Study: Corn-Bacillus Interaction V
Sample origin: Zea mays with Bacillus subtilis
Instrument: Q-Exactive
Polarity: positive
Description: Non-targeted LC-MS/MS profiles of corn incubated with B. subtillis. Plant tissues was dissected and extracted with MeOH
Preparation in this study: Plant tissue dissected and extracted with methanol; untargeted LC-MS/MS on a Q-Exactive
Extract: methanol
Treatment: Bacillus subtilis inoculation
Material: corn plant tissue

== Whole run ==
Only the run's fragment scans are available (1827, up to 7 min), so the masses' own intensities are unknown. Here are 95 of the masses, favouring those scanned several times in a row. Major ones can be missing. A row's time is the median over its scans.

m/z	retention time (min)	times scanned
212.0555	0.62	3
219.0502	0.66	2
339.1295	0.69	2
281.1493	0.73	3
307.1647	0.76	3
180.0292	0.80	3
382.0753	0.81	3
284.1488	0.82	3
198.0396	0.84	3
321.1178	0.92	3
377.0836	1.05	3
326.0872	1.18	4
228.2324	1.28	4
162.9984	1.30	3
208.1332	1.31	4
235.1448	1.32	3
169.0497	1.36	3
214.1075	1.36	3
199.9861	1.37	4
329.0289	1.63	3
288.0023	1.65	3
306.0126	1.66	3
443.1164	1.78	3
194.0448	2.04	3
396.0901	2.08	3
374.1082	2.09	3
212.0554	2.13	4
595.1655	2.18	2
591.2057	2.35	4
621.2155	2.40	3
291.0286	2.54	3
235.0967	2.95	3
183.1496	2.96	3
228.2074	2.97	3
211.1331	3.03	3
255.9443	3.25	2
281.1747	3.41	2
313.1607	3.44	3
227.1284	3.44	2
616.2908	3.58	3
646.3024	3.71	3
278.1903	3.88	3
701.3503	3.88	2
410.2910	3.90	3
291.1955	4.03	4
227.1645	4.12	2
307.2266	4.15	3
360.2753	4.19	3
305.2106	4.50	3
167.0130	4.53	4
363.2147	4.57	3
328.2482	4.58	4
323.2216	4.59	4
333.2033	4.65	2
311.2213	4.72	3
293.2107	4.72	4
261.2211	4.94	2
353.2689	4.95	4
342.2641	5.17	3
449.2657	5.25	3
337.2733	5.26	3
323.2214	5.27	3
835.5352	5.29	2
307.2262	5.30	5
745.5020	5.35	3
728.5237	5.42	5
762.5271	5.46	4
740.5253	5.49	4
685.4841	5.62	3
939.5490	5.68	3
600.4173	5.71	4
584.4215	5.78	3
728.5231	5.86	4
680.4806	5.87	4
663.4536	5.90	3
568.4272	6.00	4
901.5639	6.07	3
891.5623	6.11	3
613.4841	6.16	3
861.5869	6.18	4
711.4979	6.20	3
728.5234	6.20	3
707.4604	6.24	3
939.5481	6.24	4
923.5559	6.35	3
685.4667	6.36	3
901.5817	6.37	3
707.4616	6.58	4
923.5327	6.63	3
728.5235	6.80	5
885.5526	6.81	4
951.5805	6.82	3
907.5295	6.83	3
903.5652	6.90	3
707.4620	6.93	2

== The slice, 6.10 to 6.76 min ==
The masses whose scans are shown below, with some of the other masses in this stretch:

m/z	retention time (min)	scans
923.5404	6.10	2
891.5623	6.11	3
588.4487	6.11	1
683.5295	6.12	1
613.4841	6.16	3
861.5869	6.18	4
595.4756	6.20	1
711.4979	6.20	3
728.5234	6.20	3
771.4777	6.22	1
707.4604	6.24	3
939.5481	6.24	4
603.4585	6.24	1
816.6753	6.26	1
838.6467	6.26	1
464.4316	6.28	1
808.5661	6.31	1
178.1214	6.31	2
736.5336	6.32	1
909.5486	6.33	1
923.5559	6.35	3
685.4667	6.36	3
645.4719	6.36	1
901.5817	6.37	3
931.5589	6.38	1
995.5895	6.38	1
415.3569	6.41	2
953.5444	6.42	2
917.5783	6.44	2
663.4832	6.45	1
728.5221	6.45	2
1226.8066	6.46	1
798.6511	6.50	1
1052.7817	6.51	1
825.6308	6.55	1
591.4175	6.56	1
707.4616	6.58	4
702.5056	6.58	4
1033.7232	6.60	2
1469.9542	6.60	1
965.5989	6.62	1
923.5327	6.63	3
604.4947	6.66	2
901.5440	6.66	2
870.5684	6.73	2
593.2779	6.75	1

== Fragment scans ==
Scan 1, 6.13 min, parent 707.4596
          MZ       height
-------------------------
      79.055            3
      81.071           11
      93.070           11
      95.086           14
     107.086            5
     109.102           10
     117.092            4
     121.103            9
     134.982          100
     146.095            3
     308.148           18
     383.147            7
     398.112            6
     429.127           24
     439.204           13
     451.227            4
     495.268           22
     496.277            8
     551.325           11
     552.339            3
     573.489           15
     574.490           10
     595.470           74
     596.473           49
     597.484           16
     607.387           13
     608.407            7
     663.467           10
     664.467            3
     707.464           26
Ion formula probably C38H69NaO8P+. This scan alone may not settle the call.
Annotated peaks: m/z 707.464 C38H69NaO8P+ precursor; m/z 597.484 C37H66NaO4+; m/z 134.982 CH5NaO4P+; m/z 107.086 C8H11+; m/z 95.086 C7H11+; m/z 93.070 C7H9+; m/z 81.071 C6H9+
Ranked candidates for C38H69O8P [M+Na]+: CCC=CCC=CCC=CCCCCCCCC(=O)OC(COC(=O)CCCCCCCCCCCCCCC)COP(=O)(O)OC 11%; CCCC=CCC=CCCCCCCCC(=O)OC(COC(=O)CCCCCCCC=CCCCCCCCC)COP(=O)(O)OC 4%; CCC=CCC=CCC=CCCCCCCCCCC(=O)OC(COC(=O)CCCCCCCCCCCCC)COP(=O)(O)OC 4%; not listed 81%

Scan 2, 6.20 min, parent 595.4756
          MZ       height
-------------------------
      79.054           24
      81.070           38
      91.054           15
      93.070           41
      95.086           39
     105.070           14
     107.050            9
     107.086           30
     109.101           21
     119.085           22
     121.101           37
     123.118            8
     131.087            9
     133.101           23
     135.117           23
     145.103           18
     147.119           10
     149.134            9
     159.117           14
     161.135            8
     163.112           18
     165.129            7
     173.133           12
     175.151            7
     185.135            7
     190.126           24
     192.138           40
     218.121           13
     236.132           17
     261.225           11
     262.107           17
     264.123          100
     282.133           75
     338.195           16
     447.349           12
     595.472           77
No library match. Formula: undetermined. Small ions: 173.133 C13H17+, 159.117 C12H15+, 135.117 C10H15+, 133.101 C10H13+, 121.101 C9H13+, 119.085 C9H11+, 109.101 C8H13+, 107.086 C8H11+, 105.070 C8H9+, 95.086 C7H11+, 93.070 C7H9+, 91.054 C7H7+, 81.070 C6H9+, 79.054 C6H7+.

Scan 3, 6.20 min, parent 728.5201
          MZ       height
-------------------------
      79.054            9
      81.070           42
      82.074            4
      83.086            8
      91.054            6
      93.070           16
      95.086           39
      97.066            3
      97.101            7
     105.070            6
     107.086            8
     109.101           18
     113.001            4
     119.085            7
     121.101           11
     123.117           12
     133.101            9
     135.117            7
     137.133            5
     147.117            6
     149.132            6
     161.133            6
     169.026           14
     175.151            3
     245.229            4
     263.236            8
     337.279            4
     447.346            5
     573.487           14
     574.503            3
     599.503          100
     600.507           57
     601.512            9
Likely CCCCCC=CCC=CCCCCCCCC(=O)OCC(COP(=O)(O)OC)OC(=O)CCCCCCCC=CCC=CCCCCC or a close isomer (C40H71O8P, [M+NH4]+).
Annotated peaks: m/z 599.503 C39H67O4+; m/z 573.487 C37H65O4+; m/z 447.346 C28H47O4+; m/z 263.236 C18H31O+; m/z 169.026 C4H10O5P+; m/z 161.133 C12H17+; m/z 149.132 C11H17+; m/z 147.117 C11H15+; m/z 137.133 C10H17+; m/z 135.117 C10H15+; m/z 133.101 C10H13+; m/z 123.117 C9H15+; m/z 121.101 C9H13+; m/z 119.085 C9H11+; m/z 109.101 C8H13+; m/z 107.086 C8H11+; m/z 105.070 C8H9+; m/z 97.101 C7H13+; m/z 95.086 C7H11+; m/z 93.070 C7H9+; m/z 91.054 C7H7+; m/z 83.086 C6H11+; m/z 81.070 C6H9+; m/z 79.054 C6H7+

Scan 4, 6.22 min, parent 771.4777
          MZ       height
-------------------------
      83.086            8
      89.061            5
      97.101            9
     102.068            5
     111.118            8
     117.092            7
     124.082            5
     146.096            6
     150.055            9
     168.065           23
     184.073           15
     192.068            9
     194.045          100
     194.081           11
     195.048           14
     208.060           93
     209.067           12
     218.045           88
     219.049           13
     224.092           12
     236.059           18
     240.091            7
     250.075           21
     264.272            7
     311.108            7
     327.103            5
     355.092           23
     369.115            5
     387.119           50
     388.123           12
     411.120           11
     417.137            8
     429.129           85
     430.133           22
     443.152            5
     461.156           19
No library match. Formula: undetermined. Small ions: 97.101 C7H13+, 83.086 C6H11+.

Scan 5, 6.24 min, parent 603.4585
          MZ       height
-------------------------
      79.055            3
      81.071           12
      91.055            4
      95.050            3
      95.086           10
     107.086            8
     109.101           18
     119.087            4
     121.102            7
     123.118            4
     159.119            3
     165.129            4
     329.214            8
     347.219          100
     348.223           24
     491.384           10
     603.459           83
Ion C35H64NaO6+, likely [M+Na]+ of C35H64O6; structure open.
Annotated peaks: m/z 603.459 C35H64NaO6+ precursor; m/z 347.219 C19H32NaO4+; m/z 121.102 C9H13+; m/z 119.087 C9H11+; m/z 109.101 C8H13+; m/z 107.086 C8H11+; m/z 95.086 C7H11+; m/z 81.071 C6H9+

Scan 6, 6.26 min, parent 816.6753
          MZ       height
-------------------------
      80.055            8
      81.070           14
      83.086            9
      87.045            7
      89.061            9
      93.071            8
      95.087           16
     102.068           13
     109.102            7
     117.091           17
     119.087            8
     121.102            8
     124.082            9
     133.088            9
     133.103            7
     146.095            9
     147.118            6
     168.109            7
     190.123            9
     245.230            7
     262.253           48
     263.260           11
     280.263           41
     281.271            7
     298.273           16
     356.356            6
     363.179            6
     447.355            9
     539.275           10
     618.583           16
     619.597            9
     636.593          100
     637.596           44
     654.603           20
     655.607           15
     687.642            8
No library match. Formula: undetermined. Small ions: 95.087 C7H11+, 93.071 C7H9+, 89.061 C4H9O2+, 87.045 C4H7O2+, 83.086 C6H11+, 81.070 C6H9+.

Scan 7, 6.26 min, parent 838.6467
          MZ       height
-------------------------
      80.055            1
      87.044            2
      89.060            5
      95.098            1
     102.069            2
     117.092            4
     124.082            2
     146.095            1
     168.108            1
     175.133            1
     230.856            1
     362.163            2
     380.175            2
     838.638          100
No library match. Formula: undetermined. Small ions: 89.060 C4H9O2+, 87.044 C4H7O2+.

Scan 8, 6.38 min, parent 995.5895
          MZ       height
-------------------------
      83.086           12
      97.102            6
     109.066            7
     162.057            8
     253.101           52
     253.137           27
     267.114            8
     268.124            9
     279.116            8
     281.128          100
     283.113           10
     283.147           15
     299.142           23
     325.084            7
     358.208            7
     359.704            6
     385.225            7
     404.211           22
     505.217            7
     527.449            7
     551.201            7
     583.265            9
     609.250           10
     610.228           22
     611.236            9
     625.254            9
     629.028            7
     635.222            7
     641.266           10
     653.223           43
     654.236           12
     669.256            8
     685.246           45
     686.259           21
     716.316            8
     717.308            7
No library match. Formula: undetermined. Small ions: 97.102 C7H13+, 83.086 C6H11+.

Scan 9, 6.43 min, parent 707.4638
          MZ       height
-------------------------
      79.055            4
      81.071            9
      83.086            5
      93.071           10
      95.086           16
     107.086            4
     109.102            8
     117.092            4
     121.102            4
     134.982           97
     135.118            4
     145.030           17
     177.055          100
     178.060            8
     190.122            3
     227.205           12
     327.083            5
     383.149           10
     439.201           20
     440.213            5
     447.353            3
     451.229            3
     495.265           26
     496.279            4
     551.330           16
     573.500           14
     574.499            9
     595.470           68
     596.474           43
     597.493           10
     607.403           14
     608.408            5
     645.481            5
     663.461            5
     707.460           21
Ion formula probably C38H69NaO8P+. This scan alone may not settle the call.
Annotated peaks: m/z 707.460 C38H69NaO8P+ precursor; m/z 177.055 C10H9O3+; m/z 134.982 CH5NaO4P+; m/z 117.092 C6H13O2+; m/z 109.102 C8H13+; m/z 95.086 C7H11+; m/z 93.071 C7H9+; m/z 83.086 C6H11+; m/z 81.071 C6H9+; m/z 79.055 C6H7+
Ranked candidates for C38H69O8P [M+Na]+: CCC=CCC=CCC=CCCCCCCCC(=O)OC(COC(=O)CCCCCCCCCCCCCCC)COP(=O)(O)OC 12%; CCCC=CCC=CCCCCCCCC(=O)OC(COC(=O)CCCCCCCC=CCCCCCCCC)COP(=O)(O)OC 4%; CCC=CCC=CCC=CCCCCCCCCCC(=O)OC(COC(=O)CCCCCCCCCCCCC)COP(=O)(O)OC 4%; not listed 80%

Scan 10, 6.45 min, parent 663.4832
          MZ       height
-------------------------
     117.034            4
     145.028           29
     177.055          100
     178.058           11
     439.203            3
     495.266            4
Ion C39H67O8+, likely [M+H]+ of C39H66O8; structure open. Likely class: Cinnamic acids and derivatives.
Annotated peaks: m/z 177.055 C10H9O3+; m/z 145.028 C9H5O2+
Ranked candidates for C39H66O8 [M+H]+: COc1cc(C=CC(=O)OCCCCCCCCCCCCCCCCCCCCCCCCCC(=O)OCC(O)CO)ccc1O 46%; not listed 54%

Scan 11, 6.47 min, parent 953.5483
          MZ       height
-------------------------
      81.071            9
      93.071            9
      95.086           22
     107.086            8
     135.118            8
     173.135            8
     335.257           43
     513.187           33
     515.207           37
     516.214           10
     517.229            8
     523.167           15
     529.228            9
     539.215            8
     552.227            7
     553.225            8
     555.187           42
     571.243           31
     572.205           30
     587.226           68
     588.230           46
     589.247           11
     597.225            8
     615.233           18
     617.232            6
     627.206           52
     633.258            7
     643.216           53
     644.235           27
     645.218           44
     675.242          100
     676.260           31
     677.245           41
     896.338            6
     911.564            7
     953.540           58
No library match. Formula: undetermined. Small ions: 107.086 C8H11+, 95.086 C7H11+, 93.071 C7H9+, 81.071 C6H9+.

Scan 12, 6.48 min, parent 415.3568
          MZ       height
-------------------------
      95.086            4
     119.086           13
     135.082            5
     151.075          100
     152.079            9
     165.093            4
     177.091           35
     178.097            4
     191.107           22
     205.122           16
Ion formula probably C28H47O2+. Likely class: Prenol lipids.
Annotated peaks: m/z 205.122 C13H17O2+; m/z 191.107 C12H15O2+; m/z 177.091 C11H13O2+; m/z 151.075 C9H11O2+; m/z 119.086 C9H11+
Ranked candidates for C28H46O2 [M+H]+: CC(C)=CCCC(C)CCCC(C)CCCC1(C)CCc2cc(O)c(C)c(C)c2O1 28%; CC(C)=CCCC(C)CCCC(C)CCCC1(C)CCc2c(C)c(O)cc(C)c2O1 13%; not listed 59%

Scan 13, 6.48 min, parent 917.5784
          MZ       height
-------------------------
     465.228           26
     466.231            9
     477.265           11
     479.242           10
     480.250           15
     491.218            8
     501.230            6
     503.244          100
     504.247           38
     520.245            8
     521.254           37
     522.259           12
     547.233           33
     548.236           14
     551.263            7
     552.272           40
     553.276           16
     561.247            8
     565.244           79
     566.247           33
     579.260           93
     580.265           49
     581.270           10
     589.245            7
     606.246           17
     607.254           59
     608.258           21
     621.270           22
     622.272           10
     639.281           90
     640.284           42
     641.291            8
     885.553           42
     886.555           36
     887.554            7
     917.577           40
Ion formula probably C56H77N4O7+.
Annotated peaks: m/z 917.577 C56H77N4O7+ precursor; m/z 886.555 C55H74N4O6+•; m/z 885.553 C55H73N4O6+ loss of CH4O; m/z 639.281 C36H39N4O7+; m/z 621.270 C36H37N4O6+; m/z 607.254 C35H35N4O6+; m/z 606.246 C37H36NO7+; m/z 589.245 C35H33N4O5+; m/z 580.265 C34H36N4O5+•; m/z 579.260 C34H35N4O5+; m/z 565.244 C33H33N4O5+; m/z 547.233 C33H31N4O4+; m/z 491.218 C28H31N2O6+
Ranked candidates for C56H76N4O7 [M+H]+: C=Cc1c(C)c2cc3nc(c4c5nc(cc6[nH]c(cc1[nH]2)c(C)c6CC)C(C)=C5C(=O)OC4(OC)C(=O)OC)C(CCC(=O)OCC=C(C)CCCC(C)CCCC(C)CCCC(C)C)C3C 26%; C=Cc1c2[nH]c(c1C)C=C1N=C(C(=C(O)C(=O)OC)C3=NC(=CC4=NC(=C2)C(C)=C4CC)C(C)=C3C(=O)OC)C(CCC(=O)OCC=C(C)CCCC(C)CCCC(C)CCCC(C)C)C1C 4%; not listed 70%

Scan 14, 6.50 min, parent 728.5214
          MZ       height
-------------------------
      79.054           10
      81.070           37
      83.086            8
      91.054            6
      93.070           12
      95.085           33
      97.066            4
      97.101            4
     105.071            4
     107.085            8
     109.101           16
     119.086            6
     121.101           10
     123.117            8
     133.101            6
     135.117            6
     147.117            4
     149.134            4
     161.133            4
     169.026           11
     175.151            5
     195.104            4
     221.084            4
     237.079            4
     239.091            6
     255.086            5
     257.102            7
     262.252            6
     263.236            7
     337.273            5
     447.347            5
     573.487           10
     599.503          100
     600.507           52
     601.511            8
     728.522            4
Likely CCCCCC=CCC=CCCCCCCCC(=O)OCC(COP(=O)(O)OC)OC(=O)CCCCCCCC=CCC=CCCCCC or a close isomer (C40H71O8P, [M+NH4]+).
Annotated peaks: m/z 728.522 C40H75NO8P+ precursor; m/z 599.503 C39H67O4+; m/z 573.487 C37H65O4+; m/z 447.347 C28H47O4+; m/z 337.273 C21H37O3+; m/z 263.236 C18H31O+; m/z 262.252 C18H32N+; m/z 239.091 C12H15O5+; m/z 169.026 C4H10O5P+; m/z 161.133 C12H17+; m/z 147.117 C11H15+; m/z 135.117 C10H15+; m/z 133.101 C10H13+; m/z 123.117 C9H15+; m/z 121.101 C9H13+; m/z 119.086 C9H11+; m/z 109.101 C8H13+; m/z 107.085 C8H11+; m/z 97.101 C7H13+; m/z 97.066 C6H9O+; m/z 95.085 C7H11+; m/z 93.070 C7H9+; m/z 91.054 C7H7+; m/z 83.086 C6H11+; m/z 81.070 C6H9+; m/z 79.054 C6H7+

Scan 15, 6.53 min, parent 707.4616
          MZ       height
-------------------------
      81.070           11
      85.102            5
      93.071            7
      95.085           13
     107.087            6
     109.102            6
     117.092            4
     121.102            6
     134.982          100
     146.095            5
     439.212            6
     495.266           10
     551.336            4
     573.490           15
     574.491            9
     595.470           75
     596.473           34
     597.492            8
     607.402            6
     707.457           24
Ion formula probably C38H69NaO8P+. This scan alone may not settle the call.
Annotated peaks: m/z 707.457 C38H69NaO8P+ precursor; m/z 573.490 C37H65O4+; m/z 134.982 CH5NaO4P+; m/z 117.092 C6H13O2+; m/z 107.087 C8H11+; m/z 95.085 C7H11+; m/z 93.071 C7H9+; m/z 85.102 C6H13+; m/z 81.070 C6H9+
Ranked candidates for C38H69O8P [M+Na]+: CCC=CCC=CCC=CCCCCCCCC(=O)OC(COC(=O)CCCCCCCCCCCCCCC)COP(=O)(O)OC 11%; CCCC=CCC=CCCCCCCCC(=O)OC(COC(=O)CCCCCCCC=CCCCCCCCC)COP(=O)(O)OC 4%; CCC=CCC=CCC=CCCCCCCCCCC(=O)OC(COC(=O)CCCCCCCCCCCCC)COP(=O)(O)OC 4%; not listed 81%

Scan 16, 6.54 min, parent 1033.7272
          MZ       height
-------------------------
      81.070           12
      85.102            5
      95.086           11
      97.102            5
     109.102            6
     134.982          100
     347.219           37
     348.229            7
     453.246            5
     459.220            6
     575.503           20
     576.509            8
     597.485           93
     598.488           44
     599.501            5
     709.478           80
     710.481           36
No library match. Formula: undetermined. Small ions: 109.102 C8H13+, 95.086 C7H11+, 85.102 C6H13+, 81.070 C6H9+.

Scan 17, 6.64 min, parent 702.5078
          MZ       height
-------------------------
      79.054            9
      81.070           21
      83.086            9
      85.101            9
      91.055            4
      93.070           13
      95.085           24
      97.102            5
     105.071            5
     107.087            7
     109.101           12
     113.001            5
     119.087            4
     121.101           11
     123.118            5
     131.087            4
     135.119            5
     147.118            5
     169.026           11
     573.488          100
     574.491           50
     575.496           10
Ion formula probably C38H73NO8P+.
Annotated peaks: m/z 573.488 C37H65O4+; m/z 169.026 C4H10O5P+; m/z 121.101 C9H13+; m/z 109.101 C8H13+; m/z 105.071 C8H9+; m/z 97.102 C7H13+; m/z 95.085 C7H11+; m/z 93.070 C7H9+; m/z 85.101 C6H13+; m/z 83.086 C6H11+; m/z 81.070 C6H9+; m/z 79.054 C6H7+

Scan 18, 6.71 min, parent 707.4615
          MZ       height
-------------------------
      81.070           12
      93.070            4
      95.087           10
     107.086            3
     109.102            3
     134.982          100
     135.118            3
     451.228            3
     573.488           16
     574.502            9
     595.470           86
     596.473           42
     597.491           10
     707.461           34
Ion C38H69NaO8P+, likely [M+Na]+ of C38H69O8P; structure open. Likely class: Glycerophospholipids.
Annotated peaks: m/z 707.461 C38H69NaO8P+ precursor; m/z 134.982 CH5NaO4P+; m/z 95.087 C7H11+; m/z 81.070 C6H9+
Ranked candidates for C38H69O8P [M+Na]+: CCC=CCC=CCC=CCCCCCCCC(=O)OC(COC(=O)CCCCCCCCCCCCCCC)COP(=O)(O)OC 22%; CCC=CCC=CCC=CCCCCCCCCCC(=O)OC(COC(=O)CCCCCCCCCCCCC)COP(=O)(O)OC 12%; CCCCC=CCC=CCCCCCCCC(=O)OC(COC(=O)CCCCCCCC=CCCCCCCC)COP(=O)(O)OC 5%; CCCCCC=CCC=CCC=CCCCCCCCCC(=O)OC(COC(=O)CCCCCCCCCCC)COP(=O)(O)OC 3%; CCC=CCC=CCC=CCCCCCCCC(=O)OCC(COP(=O)(O)OC)OC(=O)CCCCCCCCCCCCCCC (in silico) 3%; not listed 55%

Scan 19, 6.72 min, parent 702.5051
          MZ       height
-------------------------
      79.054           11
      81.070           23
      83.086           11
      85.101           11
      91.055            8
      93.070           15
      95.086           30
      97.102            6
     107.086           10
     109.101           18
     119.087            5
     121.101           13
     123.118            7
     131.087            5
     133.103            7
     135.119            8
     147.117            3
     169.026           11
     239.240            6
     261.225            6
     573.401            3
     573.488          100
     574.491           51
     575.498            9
Ion formula probably C38H73NO8P+.
Annotated peaks: m/z 573.488 C37H65O4+; m/z 169.026 C4H10O5P+; m/z 121.101 C9H13+; m/z 109.101 C8H13+; m/z 107.086 C8H11+; m/z 97.102 C7H13+; m/z 95.086 C7H11+; m/z 93.070 C7H9+; m/z 91.055 C7H7+; m/z 85.101 C6H13+; m/z 83.086 C6H11+; m/z 81.070 C6H9+; m/z 79.054 C6H7+

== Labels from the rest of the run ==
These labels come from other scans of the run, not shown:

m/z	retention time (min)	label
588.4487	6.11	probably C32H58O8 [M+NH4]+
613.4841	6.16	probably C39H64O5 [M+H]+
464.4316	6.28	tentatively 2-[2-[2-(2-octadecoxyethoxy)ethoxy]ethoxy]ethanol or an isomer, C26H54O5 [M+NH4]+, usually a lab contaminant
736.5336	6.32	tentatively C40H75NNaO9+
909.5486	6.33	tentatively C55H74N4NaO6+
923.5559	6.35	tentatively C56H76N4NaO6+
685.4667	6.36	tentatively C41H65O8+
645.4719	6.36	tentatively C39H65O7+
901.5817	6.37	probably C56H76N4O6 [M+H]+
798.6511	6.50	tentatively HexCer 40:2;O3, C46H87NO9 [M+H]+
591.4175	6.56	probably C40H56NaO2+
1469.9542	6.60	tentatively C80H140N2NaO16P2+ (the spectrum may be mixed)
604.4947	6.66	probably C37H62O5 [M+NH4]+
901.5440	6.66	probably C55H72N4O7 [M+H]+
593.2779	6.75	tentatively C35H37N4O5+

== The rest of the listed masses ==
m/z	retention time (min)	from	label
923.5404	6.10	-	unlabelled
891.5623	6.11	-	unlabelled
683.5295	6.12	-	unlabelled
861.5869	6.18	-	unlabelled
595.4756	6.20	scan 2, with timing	probably [M+H-H2O]+ of the molecule that gives 613.4841 (C39H64O5)
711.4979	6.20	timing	probably [M+H]+ of the molecule that gives 728.5234 (C40H71O8P)
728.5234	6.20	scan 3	likely CCCCCC=CCC=CCCCCCCCC(=O)OCC(COP(=O)(O)OC)OC(=O)CCCCCCCC=CCC=CCCCCC or an isomer, C40H71O8P [M+NH4]+
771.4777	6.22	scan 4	unlabelled
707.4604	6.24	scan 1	tentatively C38H69NaO8P+
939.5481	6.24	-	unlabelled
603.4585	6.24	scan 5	probably C35H64O6 [M+Na]+
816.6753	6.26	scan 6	unlabelled
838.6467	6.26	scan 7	unlabelled
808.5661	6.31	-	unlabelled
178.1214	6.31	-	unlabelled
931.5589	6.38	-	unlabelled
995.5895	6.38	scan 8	unlabelled
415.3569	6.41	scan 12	tentatively C28H47O2+
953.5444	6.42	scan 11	unlabelled
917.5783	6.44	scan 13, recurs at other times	tentatively C56H77N4O7+ (perhaps background, or a peak's tail)
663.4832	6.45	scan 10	probably C39H66O8 [M+H]+
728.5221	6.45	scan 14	likely CCCCCC=CCC=CCCCCCCCC(=O)OCC(COP(=O)(O)OC)OC(=O)CCCCCCCC=CCC=CCCCCC or an isomer, C40H71O8P [M+NH4]+
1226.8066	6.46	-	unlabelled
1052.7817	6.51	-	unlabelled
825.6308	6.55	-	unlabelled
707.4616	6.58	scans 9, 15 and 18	probably C38H69O8P [M+Na]+
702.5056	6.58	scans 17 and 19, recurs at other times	tentatively C38H73NO8P+ (perhaps background, or a peak's tail)
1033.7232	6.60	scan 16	unlabelled
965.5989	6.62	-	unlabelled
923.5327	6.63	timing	probably [M+Na]+ of the molecule that gives 901.5440 (C55H72N4O7)
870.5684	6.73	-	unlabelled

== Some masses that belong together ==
- At 6.16 min, 2 masses probably come from one molecule, C39H64O5: 613.4841 [M+H]+ and 595.4756 [M+H-H2O]+.
- At 6.20 min, 2 masses probably come from one molecule, likely CCCCCC=CCC=CCCCCCCCC(=O)OCC(COP(=O)(O)OC)OC(=O)CCCCCCCC=CCC=CCCCCC or an isomer (C40H71O8P): 728.5234 [M+NH4]+ and 711.4979 [M+H]+.
- At 6.66 min, 2 masses probably come from one molecule, C55H72N4O7: 901.5440 [M+H]+ and 923.5327 [M+Na]+.